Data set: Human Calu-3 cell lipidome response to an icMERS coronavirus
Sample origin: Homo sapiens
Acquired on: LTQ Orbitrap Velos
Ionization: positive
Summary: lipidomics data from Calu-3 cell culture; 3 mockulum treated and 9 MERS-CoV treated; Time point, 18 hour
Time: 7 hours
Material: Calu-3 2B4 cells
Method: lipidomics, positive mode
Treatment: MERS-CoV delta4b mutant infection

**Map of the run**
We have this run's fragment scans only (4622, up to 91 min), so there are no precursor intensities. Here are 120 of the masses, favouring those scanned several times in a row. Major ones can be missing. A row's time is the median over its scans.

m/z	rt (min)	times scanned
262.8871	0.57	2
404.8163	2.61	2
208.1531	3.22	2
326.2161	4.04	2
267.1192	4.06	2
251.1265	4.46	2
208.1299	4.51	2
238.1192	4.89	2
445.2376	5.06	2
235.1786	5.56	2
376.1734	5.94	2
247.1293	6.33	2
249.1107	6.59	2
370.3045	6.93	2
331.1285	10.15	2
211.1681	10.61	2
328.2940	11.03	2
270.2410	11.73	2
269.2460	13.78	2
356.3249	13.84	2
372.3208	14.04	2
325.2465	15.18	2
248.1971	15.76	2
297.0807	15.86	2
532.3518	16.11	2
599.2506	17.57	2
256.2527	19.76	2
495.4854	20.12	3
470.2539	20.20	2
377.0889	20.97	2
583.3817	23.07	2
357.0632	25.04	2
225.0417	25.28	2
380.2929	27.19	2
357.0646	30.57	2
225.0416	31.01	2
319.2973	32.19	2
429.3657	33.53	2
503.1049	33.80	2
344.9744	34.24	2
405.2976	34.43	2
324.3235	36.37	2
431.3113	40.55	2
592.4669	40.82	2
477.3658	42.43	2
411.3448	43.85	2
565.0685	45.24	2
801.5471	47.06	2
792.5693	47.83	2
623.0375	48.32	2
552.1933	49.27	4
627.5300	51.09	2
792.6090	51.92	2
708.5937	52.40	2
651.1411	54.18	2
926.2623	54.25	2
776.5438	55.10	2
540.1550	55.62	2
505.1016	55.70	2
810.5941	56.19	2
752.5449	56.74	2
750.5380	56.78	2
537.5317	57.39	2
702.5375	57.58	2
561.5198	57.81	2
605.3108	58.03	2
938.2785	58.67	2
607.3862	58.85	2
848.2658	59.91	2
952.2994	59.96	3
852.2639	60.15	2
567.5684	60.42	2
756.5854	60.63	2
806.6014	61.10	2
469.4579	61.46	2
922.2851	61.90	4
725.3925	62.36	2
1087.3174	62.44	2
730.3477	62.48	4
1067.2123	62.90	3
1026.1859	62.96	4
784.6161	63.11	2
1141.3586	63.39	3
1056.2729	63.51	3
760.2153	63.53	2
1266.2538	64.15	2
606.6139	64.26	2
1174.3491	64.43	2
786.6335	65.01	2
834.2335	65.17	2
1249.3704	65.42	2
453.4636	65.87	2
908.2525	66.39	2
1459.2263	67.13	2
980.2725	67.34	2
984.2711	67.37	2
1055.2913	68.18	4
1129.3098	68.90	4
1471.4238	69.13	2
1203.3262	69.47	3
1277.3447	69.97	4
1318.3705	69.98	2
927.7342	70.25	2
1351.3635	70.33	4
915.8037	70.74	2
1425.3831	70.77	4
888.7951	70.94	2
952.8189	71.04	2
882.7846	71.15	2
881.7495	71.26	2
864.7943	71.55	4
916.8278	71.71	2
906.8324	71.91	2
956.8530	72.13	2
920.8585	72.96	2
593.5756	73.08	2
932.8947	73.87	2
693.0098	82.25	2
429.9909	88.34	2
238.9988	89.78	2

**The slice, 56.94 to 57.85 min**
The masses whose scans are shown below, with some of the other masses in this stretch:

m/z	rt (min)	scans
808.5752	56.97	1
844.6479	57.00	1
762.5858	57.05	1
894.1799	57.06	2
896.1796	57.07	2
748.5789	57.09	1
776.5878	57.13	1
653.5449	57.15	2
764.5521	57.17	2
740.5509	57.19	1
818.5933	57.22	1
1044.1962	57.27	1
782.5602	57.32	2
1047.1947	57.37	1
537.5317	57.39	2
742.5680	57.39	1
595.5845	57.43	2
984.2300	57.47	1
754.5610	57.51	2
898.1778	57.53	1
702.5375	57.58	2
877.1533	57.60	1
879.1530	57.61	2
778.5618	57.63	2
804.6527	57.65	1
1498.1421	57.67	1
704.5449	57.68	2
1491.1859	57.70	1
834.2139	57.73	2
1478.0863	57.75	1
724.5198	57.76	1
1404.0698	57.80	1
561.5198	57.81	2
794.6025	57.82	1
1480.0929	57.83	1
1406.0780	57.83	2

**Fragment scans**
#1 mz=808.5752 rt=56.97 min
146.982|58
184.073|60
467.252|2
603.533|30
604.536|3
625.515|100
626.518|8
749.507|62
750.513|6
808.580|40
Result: A weak lead: PC 36:2, C44H84NO8P, [M+Na]+. This scan alone may not settle the call. (p = 0.64).
Peak formulas, by exact mass: m/z 146.982 C2H5NaO4P+ | m/z 603.533 C39H71O4+ | m/z 749.507 C41H75NaO8P+ (C3H9N lost) | m/z 808.580 precursor

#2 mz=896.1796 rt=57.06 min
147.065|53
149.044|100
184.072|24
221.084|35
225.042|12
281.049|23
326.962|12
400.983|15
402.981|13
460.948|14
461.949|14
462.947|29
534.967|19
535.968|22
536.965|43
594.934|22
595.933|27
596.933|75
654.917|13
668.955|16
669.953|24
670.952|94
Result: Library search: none. Formula: undetermined. Small ions: 149.044 C5H9O5+, 147.065 C6H11O4+.

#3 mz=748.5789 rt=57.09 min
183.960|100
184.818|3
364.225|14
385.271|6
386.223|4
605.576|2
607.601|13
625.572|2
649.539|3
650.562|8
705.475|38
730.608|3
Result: Tentative composition C41H83NO8P+. This scan alone may not settle the call. Much of the strong signal is not assigned to this ion.

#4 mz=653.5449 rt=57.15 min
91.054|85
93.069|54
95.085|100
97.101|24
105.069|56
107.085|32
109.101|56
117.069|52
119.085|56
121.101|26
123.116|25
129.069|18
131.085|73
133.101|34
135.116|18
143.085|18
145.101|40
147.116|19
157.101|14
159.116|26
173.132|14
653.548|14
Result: Composition C43H73O4+; not identified further. (p = 0.98). Likely class: Glycerolipids.
Peak formulas, by exact mass: m/z 91.054 C7H7+ | m/z 93.069 C7H9+ | m/z 95.085 C7H11+ | m/z 97.101 C7H13+ | m/z 105.069 C8H9+ | m/z 107.085 C8H11+ | m/z 109.101 C8H13+ | m/z 117.069 C9H9+ | m/z 119.085 C9H11+ | m/z 121.101 C9H13+ | m/z 123.116 C9H15+ | m/z 129.069 C10H9+ | m/z 131.085 C10H11+ | m/z 133.101 C10H13+ | m/z 135.116 C10H15+ | m/z 143.085 C11H11+ | m/z 145.101 C11H13+ | m/z 147.116 C11H15+ | m/z 157.101 C12H13+ | m/z 159.116 C12H15+ | m/z 173.132 C13H17+ | m/z 653.548 precursor

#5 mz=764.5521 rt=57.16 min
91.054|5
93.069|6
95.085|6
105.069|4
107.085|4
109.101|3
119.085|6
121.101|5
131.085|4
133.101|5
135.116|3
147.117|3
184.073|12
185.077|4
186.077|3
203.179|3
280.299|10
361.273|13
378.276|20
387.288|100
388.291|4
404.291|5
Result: Composition C44H79NO7P+; not identified further. (p = 1.00). Likely class: Glycerophospholipids.
Peak formulas, by exact mass: m/z 91.054 C7H7+ | m/z 93.069 C7H9+ | m/z 95.085 C7H11+ | m/z 105.069 C8H9+ | m/z 107.085 C8H11+ | m/z 119.085 C9H11+ | m/z 121.101 C9H13+ | m/z 133.101 C10H13+ | m/z 184.073 C5H15NO4P+ | m/z 280.299 C19H38N+ | m/z 361.273 C23H37O3+ | m/z 378.276 C19H41NO4P+ | m/z 387.288 C25H39O3+ | m/z 404.291 C21H43NO4P+

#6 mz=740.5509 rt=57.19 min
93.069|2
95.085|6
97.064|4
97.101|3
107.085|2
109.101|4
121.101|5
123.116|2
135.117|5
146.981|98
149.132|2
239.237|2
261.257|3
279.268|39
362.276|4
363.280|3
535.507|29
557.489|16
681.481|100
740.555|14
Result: C40H80NNaO7P+; most likely C40H80NO7P as [M+Na]+. No structure assigned. (p = 0.88). Likely class: Glycerophospholipids.
Peak formulas, by exact mass: m/z 95.085 C7H11+ | m/z 109.101 C8H13+ | m/z 121.101 C9H13+ | m/z 135.117 C10H15+ | m/z 146.981 C2H5NaO4P+ | m/z 279.268 C19H35O+ | m/z 535.507 C35H67O3+ | m/z 557.489 C35H66NaO3+ | m/z 681.481 C37H71NaO7P+ (C3H9N lost) | m/z 740.555 precursor

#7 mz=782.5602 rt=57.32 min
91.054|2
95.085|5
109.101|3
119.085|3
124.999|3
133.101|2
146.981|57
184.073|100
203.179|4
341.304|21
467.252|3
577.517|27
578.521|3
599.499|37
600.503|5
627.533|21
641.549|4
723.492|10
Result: Composition C42H82NNaO8P+; not identified further. (p = 0.97). Likely class: Glycerophospholipids.
Peak formulas, by exact mass: m/z 95.085 C7H11+ | m/z 146.981 C2H5NaO4P+ | m/z 341.304 C21H41O3+ | m/z 599.499 C37H68NaO4+ | m/z 723.492 C39H73NaO8P+ (C3H9N lost)

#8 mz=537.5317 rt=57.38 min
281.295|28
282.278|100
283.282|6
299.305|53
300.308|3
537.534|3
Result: Tentatively N-[2-(hexadecanoylamino)ethyl]hexadecanamide, CCCCCCCCCCCCCCCC(=O)NCCNC(=O)CCCCCCCCCCCCCCC or a related isomer (C34H68N2O2, [M+H]+). (p = 0.68). Likely class: Fatty Acyls.
Peak formulas, by exact mass: m/z 281.295 C18H37N2+ | m/z 282.278 C18H36NO+ | m/z 299.305 C18H39N2O+ | m/z 537.534 precursor

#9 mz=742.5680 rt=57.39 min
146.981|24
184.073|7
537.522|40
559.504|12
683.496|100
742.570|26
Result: Tentative composition C40H82NNaO7P+. (p = 0.70). Likely class: Glycerophospholipids. This scan alone may not settle the call.
Peak formulas, by exact mass: m/z 146.981 C2H5NaO4P+ | m/z 537.522 C35H69O3+ | m/z 559.504 C35H68NaO3+ | m/z 683.496 C37H73NaO7P+ (C3H9N lost) | m/z 742.570 precursor

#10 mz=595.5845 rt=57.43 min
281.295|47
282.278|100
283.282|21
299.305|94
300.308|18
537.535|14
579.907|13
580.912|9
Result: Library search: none. Formula candidates: C36H75N4O2+ 0.32.

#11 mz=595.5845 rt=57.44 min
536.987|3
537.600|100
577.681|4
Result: Likely inorganic or metal-containing ion. (p = 0.65)

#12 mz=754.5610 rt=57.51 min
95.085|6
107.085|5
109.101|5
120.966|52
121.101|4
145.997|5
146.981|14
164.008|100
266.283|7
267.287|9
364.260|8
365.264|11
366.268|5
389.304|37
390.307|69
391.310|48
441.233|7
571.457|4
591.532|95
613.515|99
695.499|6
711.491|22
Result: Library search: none. Formula: undetermined. Small ions: 109.101 C8H13+, 95.085 C7H11+.

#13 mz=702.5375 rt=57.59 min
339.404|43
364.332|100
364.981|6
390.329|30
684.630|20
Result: C39H77NO7P+; most likely C39H76NO7P as [M+H]+. No structure assigned. (p = 0.92) Likely class: Glycerophospholipids. This scan alone may not settle the call.

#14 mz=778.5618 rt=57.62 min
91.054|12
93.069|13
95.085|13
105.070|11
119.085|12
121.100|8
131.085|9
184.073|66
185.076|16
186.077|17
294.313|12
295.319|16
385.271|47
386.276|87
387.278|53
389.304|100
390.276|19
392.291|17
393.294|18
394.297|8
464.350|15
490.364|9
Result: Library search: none. Formula: undetermined. Small ions: 131.085 C10H11+, 121.100 C9H13+, 119.085 C9H11+, 105.070 C8H9+, 95.085 C7H11+, 93.069 C7H9+, 91.054 C7H7+.

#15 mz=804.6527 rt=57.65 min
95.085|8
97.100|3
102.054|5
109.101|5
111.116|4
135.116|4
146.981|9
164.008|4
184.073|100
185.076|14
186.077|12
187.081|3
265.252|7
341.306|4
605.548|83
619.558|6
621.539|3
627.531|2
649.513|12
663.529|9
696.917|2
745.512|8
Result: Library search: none. Formula: undetermined. Small ions: 102.054 C4H8NO2+, 95.085 C7H11+.

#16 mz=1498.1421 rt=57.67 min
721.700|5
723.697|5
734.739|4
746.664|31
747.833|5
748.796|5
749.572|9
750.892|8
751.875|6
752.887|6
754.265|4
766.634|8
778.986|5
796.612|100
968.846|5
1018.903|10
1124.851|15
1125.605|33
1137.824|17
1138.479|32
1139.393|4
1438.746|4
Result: Tentative composition C82H164NO17P2+. The selected precursor is its M+1 isotope peak.

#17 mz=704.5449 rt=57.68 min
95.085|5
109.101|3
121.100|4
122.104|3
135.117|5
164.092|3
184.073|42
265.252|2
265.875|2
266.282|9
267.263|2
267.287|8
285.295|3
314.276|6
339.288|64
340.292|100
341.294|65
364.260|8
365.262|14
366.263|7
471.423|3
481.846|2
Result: Tentative composition C39H77NO7P+. The selected precursor is its M+2 isotope peak.

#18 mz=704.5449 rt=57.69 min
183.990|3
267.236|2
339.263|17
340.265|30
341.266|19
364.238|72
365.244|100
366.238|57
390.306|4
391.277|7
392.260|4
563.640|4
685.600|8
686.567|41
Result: Tentative composition C39H77NO7P+. The selected precursor is its M+2 isotope peak. (p = 0.63)

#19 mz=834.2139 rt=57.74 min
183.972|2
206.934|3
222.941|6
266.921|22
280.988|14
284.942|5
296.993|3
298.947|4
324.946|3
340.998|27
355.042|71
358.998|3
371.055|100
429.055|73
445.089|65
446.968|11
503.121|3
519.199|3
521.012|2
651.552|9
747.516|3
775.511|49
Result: Likely siloxane background ion. This scan alone may not settle the call. (p = 0.93)

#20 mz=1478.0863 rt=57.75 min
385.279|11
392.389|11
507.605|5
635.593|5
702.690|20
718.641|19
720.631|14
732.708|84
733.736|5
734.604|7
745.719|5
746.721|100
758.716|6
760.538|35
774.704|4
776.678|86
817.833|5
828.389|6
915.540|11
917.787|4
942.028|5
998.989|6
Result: Tentative composition C82H156N2NaO14P2+. This ion alone may not settle the call. Much of the strong signal is not assigned to this ion.

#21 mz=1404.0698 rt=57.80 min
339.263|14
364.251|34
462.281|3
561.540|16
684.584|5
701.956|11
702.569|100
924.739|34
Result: Tentative composition C78H153N2O14P2+. This ion alone may not settle the call. Much of the strong signal is not assigned to this ion.

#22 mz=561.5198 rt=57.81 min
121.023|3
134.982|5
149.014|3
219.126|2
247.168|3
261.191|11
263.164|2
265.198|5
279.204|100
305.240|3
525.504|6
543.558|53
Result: Tentative composition C37H69O3+. This scan alone may not settle the call. Much of the strong signal is not assigned to this ion.

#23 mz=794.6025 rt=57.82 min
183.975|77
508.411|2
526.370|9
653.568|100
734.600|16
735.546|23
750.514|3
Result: Tentative composition C46H85NO7P+. This scan alone may not settle the call.

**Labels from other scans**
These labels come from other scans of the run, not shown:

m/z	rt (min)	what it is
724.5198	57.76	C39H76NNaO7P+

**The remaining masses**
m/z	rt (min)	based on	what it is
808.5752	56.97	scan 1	tentatively PC 36:2, C44H84NO8P [M+Na]+
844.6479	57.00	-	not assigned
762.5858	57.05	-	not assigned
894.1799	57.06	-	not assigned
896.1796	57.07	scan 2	not assigned
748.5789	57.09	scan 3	tentatively C41H83NO8P+ (the spectrum may be mixed)
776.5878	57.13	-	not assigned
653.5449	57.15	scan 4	C43H73O4+
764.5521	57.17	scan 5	C44H79NO7P+
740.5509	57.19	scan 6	probably C40H80NO7P [M+Na]+
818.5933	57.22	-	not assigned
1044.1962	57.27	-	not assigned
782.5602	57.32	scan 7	C42H82NNaO8P+
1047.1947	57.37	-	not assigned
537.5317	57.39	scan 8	tentatively N-[2-(hexadecanoylamino)ethyl]hexadecanamide or an isomer, C34H68N2O2 [M+H]+, usually a lab contaminant
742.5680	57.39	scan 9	tentatively C40H82NNaO7P+
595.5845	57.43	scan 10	not assigned
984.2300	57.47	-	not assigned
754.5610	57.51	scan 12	not assigned
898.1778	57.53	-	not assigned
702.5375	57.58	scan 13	probably C39H76NO7P [M+H]+
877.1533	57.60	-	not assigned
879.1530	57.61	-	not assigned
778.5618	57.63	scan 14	not assigned
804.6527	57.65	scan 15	not assigned
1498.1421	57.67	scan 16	perhaps an isotope peak of C82H164NO17P2+
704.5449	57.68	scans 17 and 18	perhaps an isotope peak of C39H77NO7P+
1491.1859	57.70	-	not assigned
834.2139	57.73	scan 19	probably a siloxane background ion
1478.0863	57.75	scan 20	tentatively C82H156N2NaO14P2+ (the spectrum may be mixed)
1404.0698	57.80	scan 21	tentatively C78H153N2O14P2+ (the spectrum may be mixed)
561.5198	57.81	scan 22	tentatively C37H69O3+ (the spectrum may be mixed)
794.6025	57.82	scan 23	tentatively C46H85NO7P+
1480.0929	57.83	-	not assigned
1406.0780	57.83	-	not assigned